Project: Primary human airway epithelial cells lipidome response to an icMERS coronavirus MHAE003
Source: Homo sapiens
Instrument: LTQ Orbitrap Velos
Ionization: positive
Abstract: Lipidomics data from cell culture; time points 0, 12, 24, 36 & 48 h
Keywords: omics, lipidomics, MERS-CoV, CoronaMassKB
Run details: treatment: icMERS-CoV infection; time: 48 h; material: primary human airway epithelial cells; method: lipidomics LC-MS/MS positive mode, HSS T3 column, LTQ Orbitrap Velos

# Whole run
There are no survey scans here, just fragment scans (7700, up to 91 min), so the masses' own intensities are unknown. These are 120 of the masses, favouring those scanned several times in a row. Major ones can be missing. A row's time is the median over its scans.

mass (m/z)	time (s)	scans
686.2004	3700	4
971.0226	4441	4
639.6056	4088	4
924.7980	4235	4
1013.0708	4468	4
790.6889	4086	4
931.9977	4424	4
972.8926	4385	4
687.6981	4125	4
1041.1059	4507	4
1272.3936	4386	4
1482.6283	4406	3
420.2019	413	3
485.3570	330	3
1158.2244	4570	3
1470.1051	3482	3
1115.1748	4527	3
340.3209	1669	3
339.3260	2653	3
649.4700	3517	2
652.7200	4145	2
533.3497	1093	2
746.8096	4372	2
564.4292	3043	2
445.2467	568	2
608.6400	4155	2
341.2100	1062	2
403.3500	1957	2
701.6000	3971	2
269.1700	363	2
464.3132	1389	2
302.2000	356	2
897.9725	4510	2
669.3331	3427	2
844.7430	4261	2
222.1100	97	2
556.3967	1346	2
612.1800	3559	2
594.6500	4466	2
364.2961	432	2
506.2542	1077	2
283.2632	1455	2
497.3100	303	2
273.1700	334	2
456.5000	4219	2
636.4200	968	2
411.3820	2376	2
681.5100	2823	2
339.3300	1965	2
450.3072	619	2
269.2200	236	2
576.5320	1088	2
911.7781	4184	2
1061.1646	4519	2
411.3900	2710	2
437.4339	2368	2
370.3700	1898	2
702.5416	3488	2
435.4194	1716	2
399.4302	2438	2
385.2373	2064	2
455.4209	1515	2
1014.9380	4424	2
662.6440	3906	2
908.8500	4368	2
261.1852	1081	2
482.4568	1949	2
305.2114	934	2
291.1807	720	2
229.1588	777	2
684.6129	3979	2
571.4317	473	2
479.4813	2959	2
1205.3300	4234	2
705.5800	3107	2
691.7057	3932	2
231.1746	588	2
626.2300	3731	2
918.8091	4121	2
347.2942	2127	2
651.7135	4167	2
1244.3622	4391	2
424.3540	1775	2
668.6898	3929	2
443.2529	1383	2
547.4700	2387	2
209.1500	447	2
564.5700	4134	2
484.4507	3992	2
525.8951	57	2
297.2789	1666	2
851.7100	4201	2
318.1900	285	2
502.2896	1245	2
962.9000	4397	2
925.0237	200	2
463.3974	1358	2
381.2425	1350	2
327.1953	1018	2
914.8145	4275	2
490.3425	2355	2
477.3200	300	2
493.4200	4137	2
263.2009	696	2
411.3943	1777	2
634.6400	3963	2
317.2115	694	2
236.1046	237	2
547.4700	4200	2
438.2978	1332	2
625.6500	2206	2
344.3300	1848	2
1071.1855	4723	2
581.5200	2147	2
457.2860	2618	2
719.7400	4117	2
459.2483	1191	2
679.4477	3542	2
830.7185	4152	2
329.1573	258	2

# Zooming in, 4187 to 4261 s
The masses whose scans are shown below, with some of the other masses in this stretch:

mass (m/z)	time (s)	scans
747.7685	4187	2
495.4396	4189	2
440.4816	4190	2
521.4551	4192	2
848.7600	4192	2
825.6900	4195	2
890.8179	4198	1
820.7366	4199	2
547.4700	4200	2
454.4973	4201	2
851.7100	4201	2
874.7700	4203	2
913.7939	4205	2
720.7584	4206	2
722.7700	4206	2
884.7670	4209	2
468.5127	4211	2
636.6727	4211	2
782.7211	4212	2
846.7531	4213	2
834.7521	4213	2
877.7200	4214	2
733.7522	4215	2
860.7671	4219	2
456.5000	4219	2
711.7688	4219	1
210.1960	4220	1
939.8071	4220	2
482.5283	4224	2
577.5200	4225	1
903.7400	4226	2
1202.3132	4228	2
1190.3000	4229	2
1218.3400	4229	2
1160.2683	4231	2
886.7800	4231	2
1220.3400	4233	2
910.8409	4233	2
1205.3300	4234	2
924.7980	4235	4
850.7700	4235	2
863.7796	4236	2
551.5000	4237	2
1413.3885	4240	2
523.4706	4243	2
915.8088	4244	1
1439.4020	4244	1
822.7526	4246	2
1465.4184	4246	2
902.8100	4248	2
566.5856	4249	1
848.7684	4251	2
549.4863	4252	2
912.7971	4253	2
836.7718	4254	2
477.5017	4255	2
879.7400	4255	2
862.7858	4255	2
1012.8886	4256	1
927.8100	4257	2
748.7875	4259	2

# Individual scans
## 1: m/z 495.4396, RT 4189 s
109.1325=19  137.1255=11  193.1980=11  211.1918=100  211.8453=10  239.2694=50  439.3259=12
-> The ion is C31H59O4+. A better scan would help confirm this. Some main peaks are unassigned, so the spectrum may be mixed.

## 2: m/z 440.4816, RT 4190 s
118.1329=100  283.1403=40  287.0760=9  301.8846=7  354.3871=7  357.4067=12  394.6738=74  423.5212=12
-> The ion is C29H62NO+. A better scan would help confirm this. Some main peaks are unassigned, so the spectrum may be mixed.

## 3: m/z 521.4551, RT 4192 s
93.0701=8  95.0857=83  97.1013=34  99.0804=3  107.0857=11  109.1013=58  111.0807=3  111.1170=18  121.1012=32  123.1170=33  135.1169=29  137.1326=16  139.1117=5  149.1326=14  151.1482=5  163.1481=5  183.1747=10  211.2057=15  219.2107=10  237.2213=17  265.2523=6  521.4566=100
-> The ion is C33H61O4+. (p = 1.00).
Fragment ions: 93.0701 = C7H9+; 95.0857 = C7H11+; 97.1013 = C7H13+; 99.0804 = C6H11O+; 107.0857 = C8H11+; 109.1013 = C8H13+; 111.0807 = C7H11O+; 111.1170 = C8H15+; 121.1012 = C9H13+; 123.1170 = C9H15+; 135.1169 = C10H15+; 137.1326 = C10H17+; 139.1117 = C9H15O+; 149.1326 = C11H17+; 151.1482 = C11H19+; 163.1481 = C12H19+; 183.1747 = C12H23O+; 211.2057 = C14H27O+; 219.2107 = C16H27+; 237.2213 = C16H29O+; 265.2523 = C18H33O+; 521.4566 = precursor

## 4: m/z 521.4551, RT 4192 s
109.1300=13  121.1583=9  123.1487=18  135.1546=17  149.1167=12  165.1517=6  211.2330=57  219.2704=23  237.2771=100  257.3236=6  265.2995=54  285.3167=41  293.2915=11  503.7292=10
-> The ion is C33H61O4+. A better scan would help confirm this.

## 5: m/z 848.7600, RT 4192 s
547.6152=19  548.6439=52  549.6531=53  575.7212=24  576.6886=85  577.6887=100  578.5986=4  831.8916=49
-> Best ion formula, uncertain: C53H100NO6+. What was isolated is the M+2 isotope of that ion.

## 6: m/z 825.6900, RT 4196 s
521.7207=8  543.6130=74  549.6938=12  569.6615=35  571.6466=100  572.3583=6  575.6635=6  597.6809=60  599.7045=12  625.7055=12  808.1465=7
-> The ion is C51H94NaO6+. A better scan would help confirm this.

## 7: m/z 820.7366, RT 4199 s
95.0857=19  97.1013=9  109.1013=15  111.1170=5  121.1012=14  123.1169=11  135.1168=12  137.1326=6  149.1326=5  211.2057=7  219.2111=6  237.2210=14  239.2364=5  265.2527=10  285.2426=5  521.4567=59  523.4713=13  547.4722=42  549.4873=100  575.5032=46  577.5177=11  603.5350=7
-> Level 3: TG 48:2 | C51H94O6 | [M+NH4]+. Only the total of carbons and double bonds is known.
Fragment ions: 95.0857 = C7H11+; 97.1013 = C7H13+; 109.1013 = C8H13+; 111.1170 = C8H15+; 121.1012 = C9H13+; 123.1169 = C9H15+; 135.1168 = C10H15+; 137.1326 = C10H17+; 149.1326 = C11H17+; 211.2057 = C14H27O+; 219.2111 = C16H27+; 237.2210 = C16H29O+; 239.2364 = C16H31O+; 265.2527 = C18H33O+; 285.2426 = C17H33O3+; 521.4567 = C33H61O4+; 523.4713 = C33H63O4+; 547.4722 = C35H63O4+; 549.4873 = C35H65O4+; 575.5032 = C37H67O4+; 577.5177 = C37H69O4+; 603.5350 = C39H71O4+

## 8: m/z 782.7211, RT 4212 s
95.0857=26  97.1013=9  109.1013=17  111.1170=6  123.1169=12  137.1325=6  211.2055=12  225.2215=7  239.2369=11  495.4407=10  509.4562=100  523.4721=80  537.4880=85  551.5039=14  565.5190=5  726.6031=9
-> [M+NH4]+ of TG 45:0, C48H92O6 (rule-based lipid annotation). Only the total of carbons and double bonds is known.
Fragment ions: 95.0857 = C7H11+; 97.1013 = C7H13+; 109.1013 = C8H13+; 111.1170 = C8H15+; 123.1169 = C9H15+; 137.1325 = C10H17+; 211.2055 = C14H27O+; 225.2215 = C15H29O+; 239.2369 = C16H31O+; 495.4407 = C31H59O4+; 509.4562 = C32H61O4+; 523.4721 = C33H63O4+; 537.4880 = C34H65O4+; 551.5039 = C35H67O4+; 565.5190 = C36H69O4+

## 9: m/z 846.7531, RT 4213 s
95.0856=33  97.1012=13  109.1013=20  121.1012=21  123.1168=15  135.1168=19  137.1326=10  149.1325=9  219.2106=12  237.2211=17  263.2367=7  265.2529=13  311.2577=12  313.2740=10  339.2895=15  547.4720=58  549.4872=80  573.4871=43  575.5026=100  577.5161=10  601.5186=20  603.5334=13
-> [M+NH4]+ of TG 50:3, C53H96O6 (rule-based lipid annotation).
Fragment ions: 95.0856 = C7H11+; 97.1012 = C7H13+; 109.1013 = C8H13+; 121.1012 = C9H13+; 123.1168 = C9H15+; 135.1168 = C10H15+; 137.1326 = C10H17+; 149.1325 = C11H17+; 219.2106 = C16H27+; 237.2211 = C16H29O+; 263.2367 = C18H31O+; 265.2529 = C18H33O+; 311.2577 = C19H35O3+; 313.2740 = C19H37O3+; 339.2895 = C21H39O3+; 547.4720 = C35H63O4+; 549.4872 = C35H65O4+; 573.4871 = C37H65O4+; 575.5026 = C37H67O4+; 577.5161 = C37H69O4+; 601.5186 = C39H69O4+; 603.5334 = C39H71O4+

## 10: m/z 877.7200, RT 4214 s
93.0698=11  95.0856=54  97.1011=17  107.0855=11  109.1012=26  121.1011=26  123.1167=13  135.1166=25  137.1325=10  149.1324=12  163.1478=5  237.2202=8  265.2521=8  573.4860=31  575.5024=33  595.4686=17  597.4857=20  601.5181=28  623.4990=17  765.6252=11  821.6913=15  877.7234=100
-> Ion C55H98NaO6+, likely [M+Na]+ of C55H98O6; structure open. (p = 0.94). Class: Glycerolipids.
Fragment ions: 93.0698 = C7H9+; 95.0856 = C7H11+; 97.1011 = C7H13+; 107.0855 = C8H11+; 109.1012 = C8H13+; 121.1011 = C9H13+; 123.1167 = C9H15+; 135.1166 = C10H15+; 137.1325 = C10H17+; 149.1324 = C11H17+; 163.1478 = C12H19+; 623.4990 = C39H68NaO4+; 877.7234 = precursor

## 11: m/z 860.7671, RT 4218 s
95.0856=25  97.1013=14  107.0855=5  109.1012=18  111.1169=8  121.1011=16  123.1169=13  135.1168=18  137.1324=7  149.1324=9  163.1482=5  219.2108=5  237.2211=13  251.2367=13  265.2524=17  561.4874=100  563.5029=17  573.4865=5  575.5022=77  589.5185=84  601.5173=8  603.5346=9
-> Lipid: TG 51:3 (C54H98O6, [M+NH4]+).
Fragment ions: 95.0856 = C7H11+; 97.1013 = C7H13+; 107.0855 = C8H11+; 109.1012 = C8H13+; 111.1169 = C8H15+; 121.1011 = C9H13+; 123.1169 = C9H15+; 135.1168 = C10H15+; 137.1324 = C10H17+; 149.1324 = C11H17+; 163.1482 = C12H19+; 219.2108 = C16H27+; 237.2211 = C16H29O+; 251.2367 = C17H31O+; 265.2524 = C18H33O+; 561.4874 = C36H65O4+; 563.5029 = C36H67O4+; 573.4865 = C37H65O4+; 575.5022 = C37H67O4+; 589.5185 = C38H69O4+; 601.5173 = C39H69O4+; 603.5346 = C39H71O4+

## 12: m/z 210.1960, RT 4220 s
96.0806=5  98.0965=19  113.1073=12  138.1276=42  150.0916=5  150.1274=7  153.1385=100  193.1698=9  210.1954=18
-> Ion C12H24N3+, likely [M+H]+ of C12H23N3; structure open. (p = 0.85).
Fragment ions: 96.0806 = C6H10N+ (C6H14N2 lost); 98.0965 = C6H12N+ (C6H12N2 lost); 113.1073 = C6H13N2+ (C6H11N lost); 138.1276 = C9H16N+ (C3H8N2 lost); 150.1274 = C10H16N+ (C2H8N2 lost); 153.1385 = C9H17N2+ (C3H7N lost); 193.1698 = C12H21N2+ (NH3 lost); 210.1954 = precursor

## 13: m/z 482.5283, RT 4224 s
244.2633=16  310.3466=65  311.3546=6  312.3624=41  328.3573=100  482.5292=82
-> The ion is C32H68NO+. (p = 0.98). Class: Organonitrogen compounds.
Fragment ions: 244.2633 = C15H34NO+; 310.3466 = C21H44N+ (C11H24O lost); 312.3624 = C21H46N+ (C11H22O lost); 328.3573 = C21H46NO+ (C11H22 lost); 482.5292 = precursor

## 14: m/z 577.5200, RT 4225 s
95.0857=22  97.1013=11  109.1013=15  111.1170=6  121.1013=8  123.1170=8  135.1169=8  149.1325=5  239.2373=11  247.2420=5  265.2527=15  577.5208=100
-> The ion is C37H69O4+. (p = 1.00).
Fragment ions: 95.0857 = C7H11+; 97.1013 = C7H13+; 109.1013 = C8H13+; 111.1170 = C8H15+; 121.1013 = C9H13+; 123.1170 = C9H15+; 135.1169 = C10H15+; 149.1325 = C11H17+; 239.2373 = C16H31O+; 247.2420 = C18H31+; 265.2527 = C18H33O+; 577.5208 = precursor

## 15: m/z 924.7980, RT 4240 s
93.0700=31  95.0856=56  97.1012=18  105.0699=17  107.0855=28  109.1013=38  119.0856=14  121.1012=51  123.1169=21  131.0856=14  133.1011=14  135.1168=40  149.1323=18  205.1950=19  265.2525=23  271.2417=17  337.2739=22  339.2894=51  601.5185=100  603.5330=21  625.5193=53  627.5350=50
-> Lipid: TG 56:6 (C59H102O6, [M+NH4]+).
Fragment ions: 93.0700 = C7H9+; 95.0856 = C7H11+; 97.1012 = C7H13+; 105.0699 = C8H9+; 107.0855 = C8H11+; 109.1013 = C8H13+; 119.0856 = C9H11+; 121.1012 = C9H13+; 123.1169 = C9H15+; 131.0856 = C10H11+; 133.1011 = C10H13+; 135.1168 = C10H15+; 149.1323 = C11H17+; 205.1950 = C15H25+; 265.2525 = C18H33O+; 271.2417 = C20H31+; 337.2739 = C21H37O3+; 339.2894 = C21H39O3+; 601.5185 = C39H69O4+; 603.5330 = C39H71O4+; 625.5193 = C41H69O4+; 627.5350 = C41H71O4+

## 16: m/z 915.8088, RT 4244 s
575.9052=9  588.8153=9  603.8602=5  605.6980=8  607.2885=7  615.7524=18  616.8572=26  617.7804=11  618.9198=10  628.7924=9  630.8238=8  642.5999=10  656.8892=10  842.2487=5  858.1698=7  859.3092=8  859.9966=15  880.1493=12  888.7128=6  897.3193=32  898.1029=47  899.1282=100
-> Best ion formula, uncertain: C57H107N2O6+. This ion alone may not settle the call. Some main peaks are unassigned, so the spectrum may be mixed.

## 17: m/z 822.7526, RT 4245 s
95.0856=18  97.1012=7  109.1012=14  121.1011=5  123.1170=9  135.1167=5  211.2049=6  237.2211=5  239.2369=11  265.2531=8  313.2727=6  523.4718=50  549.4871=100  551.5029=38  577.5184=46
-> Lipid: TG 48:1 (C51H96O6, [M+NH4]+).
Fragment ions: 95.0856 = C7H11+; 97.1012 = C7H13+; 109.1012 = C8H13+; 121.1011 = C9H13+; 123.1170 = C9H15+; 135.1167 = C10H15+; 211.2049 = C14H27O+; 237.2211 = C16H29O+; 239.2369 = C16H31O+; 265.2531 = C18H33O+; 313.2727 = C19H37O3+; 523.4718 = C33H63O4+; 549.4871 = C35H65O4+; 551.5029 = C35H67O4+; 577.5184 = C37H69O4+

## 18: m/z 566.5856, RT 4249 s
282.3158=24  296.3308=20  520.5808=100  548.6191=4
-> Ion C37H76NO2+, likely [M+H]+ of C37H75NO2; structure open. (p = 0.96).
Fragment ions: 282.3158 = C19H40N+; 296.3308 = C20H42N+; 520.5808 = C36H74N+ (CH2O2 lost)
Structure candidates for C37H75NO2 [M+H]+, most likely first: CCCCCCCCCCCCCCCCCCNC(CCCCCCCCCCCCCCCCC)C(=O)O (in silico): 9%; CCCCCCCCCCCCCCCCCCC(NCCCCCCCCCCCCCCCCC)C(=O)O (in silico): 6%; CCCCCCCCCCCCCCCCCCCC(NCCCCCCCCCCCCCCCC)C(=O)O (in silico): 3%; none of these: 82%

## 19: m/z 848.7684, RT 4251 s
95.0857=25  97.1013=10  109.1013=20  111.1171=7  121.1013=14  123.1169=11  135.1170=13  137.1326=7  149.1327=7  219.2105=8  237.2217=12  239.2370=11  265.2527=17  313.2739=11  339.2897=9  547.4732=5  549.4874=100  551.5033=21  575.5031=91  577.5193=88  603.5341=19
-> triacylglycerol; TG 50:2; C53H98O6; [M+NH4]+.
Fragment ions: 95.0857 = C7H11+; 97.1013 = C7H13+; 109.1013 = C8H13+; 111.1171 = C8H15+; 121.1013 = C9H13+; 123.1169 = C9H15+; 135.1170 = C10H15+; 137.1326 = C10H17+; 149.1327 = C11H17+; 219.2105 = C16H27+; 237.2217 = C16H29O+; 239.2370 = C16H31O+; 265.2527 = C18H33O+; 313.2739 = C19H37O3+; 339.2897 = C21H39O3+; 547.4732 = C35H63O4+; 549.4874 = C35H65O4+; 551.5033 = C35H67O4+; 575.5031 = C37H67O4+; 577.5193 = C37H69O4+; 603.5341 = C39H71O4+

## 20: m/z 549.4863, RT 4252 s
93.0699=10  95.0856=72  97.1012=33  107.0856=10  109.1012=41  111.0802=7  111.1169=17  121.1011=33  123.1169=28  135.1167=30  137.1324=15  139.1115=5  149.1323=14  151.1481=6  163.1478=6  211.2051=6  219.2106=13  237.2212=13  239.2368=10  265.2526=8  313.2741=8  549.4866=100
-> Ion C35H65O4+, likely [M+H-H2O]+ of C35H66O5; structure open. (p = 0.92).
Fragment ions: 93.0699 = C7H9+; 95.0856 = C7H11+; 97.1012 = C7H13+; 107.0856 = C8H11+; 109.1012 = C8H13+; 111.0802 = C7H11O+; 111.1169 = C8H15+; 121.1011 = C9H13+; 123.1169 = C9H15+; 135.1167 = C10H15+; 137.1324 = C10H17+; 139.1115 = C9H15O+; 149.1323 = C11H17+; 151.1481 = C11H19+; 163.1478 = C12H19+; 211.2051 = C14H27O+; 219.2106 = C16H27+; 237.2212 = C16H29O+; 239.2368 = C16H31O+; 265.2526 = C18H33O+; 313.2741 = C19H37O3+; 549.4866 = precursor

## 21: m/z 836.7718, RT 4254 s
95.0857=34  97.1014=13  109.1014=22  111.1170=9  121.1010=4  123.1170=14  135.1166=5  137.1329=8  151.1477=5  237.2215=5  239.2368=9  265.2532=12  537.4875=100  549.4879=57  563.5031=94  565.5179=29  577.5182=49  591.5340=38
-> [M+NH4]+ of TG 49:1, C52H98O6 (rule-based lipid annotation). Sum composition; the individual chains are not resolved.
Fragment ions: 95.0857 = C7H11+; 97.1014 = C7H13+; 109.1014 = C8H13+; 111.1170 = C8H15+; 121.1010 = C9H13+; 123.1170 = C9H15+; 135.1166 = C10H15+; 137.1329 = C10H17+; 151.1477 = C11H19+; 237.2215 = C16H29O+; 239.2368 = C16H31O+; 265.2532 = C18H33O+; 537.4875 = C34H65O4+; 549.4879 = C35H65O4+; 563.5031 = C36H67O4+; 565.5179 = C36H69O4+; 577.5182 = C37H69O4+; 591.5340 = C38H71O4+

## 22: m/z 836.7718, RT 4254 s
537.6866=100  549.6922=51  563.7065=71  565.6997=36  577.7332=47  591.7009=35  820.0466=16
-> The ion is C52H102NO6+. A better scan would help confirm this.

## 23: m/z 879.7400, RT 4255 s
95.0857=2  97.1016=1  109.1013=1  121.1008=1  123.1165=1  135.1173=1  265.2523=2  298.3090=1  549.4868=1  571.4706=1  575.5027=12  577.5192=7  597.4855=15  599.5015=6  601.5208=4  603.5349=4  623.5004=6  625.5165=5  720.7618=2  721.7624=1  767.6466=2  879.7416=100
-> Ion C55H100NaO6+, likely [M+Na]+ of C55H100O6; structure open. (p = 0.97).
Fragment ions: 95.0857 = C7H11+; 97.1016 = C7H13+; 109.1013 = C8H13+; 121.1008 = C9H13+; 123.1165 = C9H15+; 135.1173 = C10H15+; 623.5004 = C39H68NaO4+; 879.7416 = precursor

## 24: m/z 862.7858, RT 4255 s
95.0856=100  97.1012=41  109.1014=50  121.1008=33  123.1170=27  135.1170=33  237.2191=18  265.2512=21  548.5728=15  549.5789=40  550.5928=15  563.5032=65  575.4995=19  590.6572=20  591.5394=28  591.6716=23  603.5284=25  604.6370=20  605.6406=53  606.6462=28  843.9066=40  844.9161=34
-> The ion is C54H104NO6+. (p = 0.99).
Fragment ions: 95.0856 = C7H11+; 97.1012 = C7H13+; 109.1014 = C8H13+; 121.1008 = C9H13+; 123.1170 = C9H15+; 135.1170 = C10H15+; 265.2512 = C18H33O+; 548.5728 = C37H74NO+; 550.5928 = C37H76NO+; 563.5032 = C36H67O4+; 575.4995 = C37H67O4+; 590.6572 = C41H84N+; 591.5394 = C38H71O4+; 604.6370 = C41H82NO+

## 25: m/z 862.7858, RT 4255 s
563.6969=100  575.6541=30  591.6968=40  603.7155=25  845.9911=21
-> The ion is C54H104NO6+. A better scan would help confirm this.

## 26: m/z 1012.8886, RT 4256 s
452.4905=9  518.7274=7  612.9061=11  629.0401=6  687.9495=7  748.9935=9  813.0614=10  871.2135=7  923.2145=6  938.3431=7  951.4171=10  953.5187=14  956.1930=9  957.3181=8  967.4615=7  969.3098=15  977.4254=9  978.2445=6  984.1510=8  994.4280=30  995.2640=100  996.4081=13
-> Best ion formula, uncertain: C64H118NO7+. Some main peaks are unassigned, so the spectrum may be mixed.

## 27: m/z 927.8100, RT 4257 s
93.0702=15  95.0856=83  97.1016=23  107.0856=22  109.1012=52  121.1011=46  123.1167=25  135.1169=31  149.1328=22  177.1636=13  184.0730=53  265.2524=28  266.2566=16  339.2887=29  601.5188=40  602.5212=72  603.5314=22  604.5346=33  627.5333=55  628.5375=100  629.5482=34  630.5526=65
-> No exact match. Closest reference: TG 56:5 ([M+NH4]+ 926.8171), shifted by +0.9952 (+N -CH). That gives C58H103NO6 ([M+NH4]+). The scaffold is a hypothesis.
Fragment ions: 93.0702 = C7H9+; 95.0856 = C7H11+; 97.1016 = C7H13+; 107.0856 = C8H11+; 109.1012 = C8H13+; 121.1011 = C9H13+; 123.1167 = C9H15+; 135.1169 = C10H15+; 149.1328 = C11H17+; 177.1636 = C13H21+; 265.2524 = C18H33O+; 339.2887 = C21H39O3+

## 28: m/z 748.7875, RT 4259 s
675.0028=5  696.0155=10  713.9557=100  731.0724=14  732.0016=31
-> Best ion formula, uncertain: C50H102NO2+. A better scan would help confirm this. Some main peaks are unassigned, so the spectrum may be mixed.

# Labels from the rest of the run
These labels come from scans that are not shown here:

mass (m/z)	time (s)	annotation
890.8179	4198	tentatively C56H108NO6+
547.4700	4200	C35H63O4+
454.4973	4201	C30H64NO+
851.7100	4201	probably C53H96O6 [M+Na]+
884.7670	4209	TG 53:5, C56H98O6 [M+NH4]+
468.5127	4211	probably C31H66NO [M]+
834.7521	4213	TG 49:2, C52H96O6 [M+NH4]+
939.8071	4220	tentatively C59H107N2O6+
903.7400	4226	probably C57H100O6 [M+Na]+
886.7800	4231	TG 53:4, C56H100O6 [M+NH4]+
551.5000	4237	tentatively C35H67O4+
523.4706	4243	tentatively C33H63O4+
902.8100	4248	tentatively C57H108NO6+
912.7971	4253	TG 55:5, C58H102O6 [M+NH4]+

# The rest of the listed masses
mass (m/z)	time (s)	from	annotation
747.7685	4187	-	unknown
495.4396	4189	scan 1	probably C31H59O4+ (the spectrum may be mixed)
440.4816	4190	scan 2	probably C29H62NO+ (the spectrum may be mixed)
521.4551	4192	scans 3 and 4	C33H61O4+
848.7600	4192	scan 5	perhaps an isotope peak of C53H100NO6+
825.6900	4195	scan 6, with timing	probably [M+Na]+ of the molecule that gives 820.7366 (TG 48:2)
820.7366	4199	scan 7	TG 48:2, C51H94O6 [M+NH4]+
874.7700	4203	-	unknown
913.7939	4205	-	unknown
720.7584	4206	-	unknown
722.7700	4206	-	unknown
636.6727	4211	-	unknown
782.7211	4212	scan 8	TG 45:0, C48H92O6 [M+NH4]+
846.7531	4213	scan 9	TG 50:3, C53H96O6 [M+NH4]+
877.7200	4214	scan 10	probably C55H98O6 [M+Na]+
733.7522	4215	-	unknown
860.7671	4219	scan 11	TG 51:3, C54H98O6 [M+NH4]+
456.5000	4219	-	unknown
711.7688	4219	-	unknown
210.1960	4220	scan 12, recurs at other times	probably C12H23N3 [M+H]+ (perhaps background, or a peak's tail)
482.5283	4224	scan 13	C32H68NO+
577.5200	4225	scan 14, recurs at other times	C37H69O4+ (perhaps background, or a peak's tail)
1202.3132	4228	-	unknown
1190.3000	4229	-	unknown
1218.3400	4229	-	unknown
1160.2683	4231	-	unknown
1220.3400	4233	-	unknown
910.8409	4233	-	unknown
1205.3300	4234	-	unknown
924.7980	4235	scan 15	TG 56:6, C59H102O6 [M+NH4]+
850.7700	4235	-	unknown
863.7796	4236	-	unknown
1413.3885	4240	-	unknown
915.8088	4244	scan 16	tentatively C57H107N2O6+ (the spectrum may be mixed)
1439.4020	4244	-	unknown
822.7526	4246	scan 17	TG 48:1, C51H96O6 [M+NH4]+
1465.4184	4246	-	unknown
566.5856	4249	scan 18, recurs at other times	probably C37H75NO2 [M+H]+ (perhaps background, or a peak's tail)
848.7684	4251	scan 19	TG 50:2, C53H98O6 [M+NH4]+
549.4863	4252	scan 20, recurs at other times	probably C35H66O5 [M+H-H2O]+ (perhaps background, or a peak's tail)
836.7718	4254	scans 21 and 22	TG 49:1, C52H98O6 [M+NH4]+
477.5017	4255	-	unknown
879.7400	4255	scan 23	probably C55H100O6 [M+Na]+
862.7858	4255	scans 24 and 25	C54H104NO6+
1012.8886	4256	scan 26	tentatively C64H118NO7+ (the spectrum may be mixed)
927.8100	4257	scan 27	probably C58H103NO6 [M+NH4]+
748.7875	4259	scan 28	tentatively C50H102NO2+ (the spectrum may be mixed)

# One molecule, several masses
- At 4199 s, 2 masses probably come from one molecule, TG 48:2 (C51H94O6): 820.7366 [M+NH4]+ and 825.6900 [M+Na]+.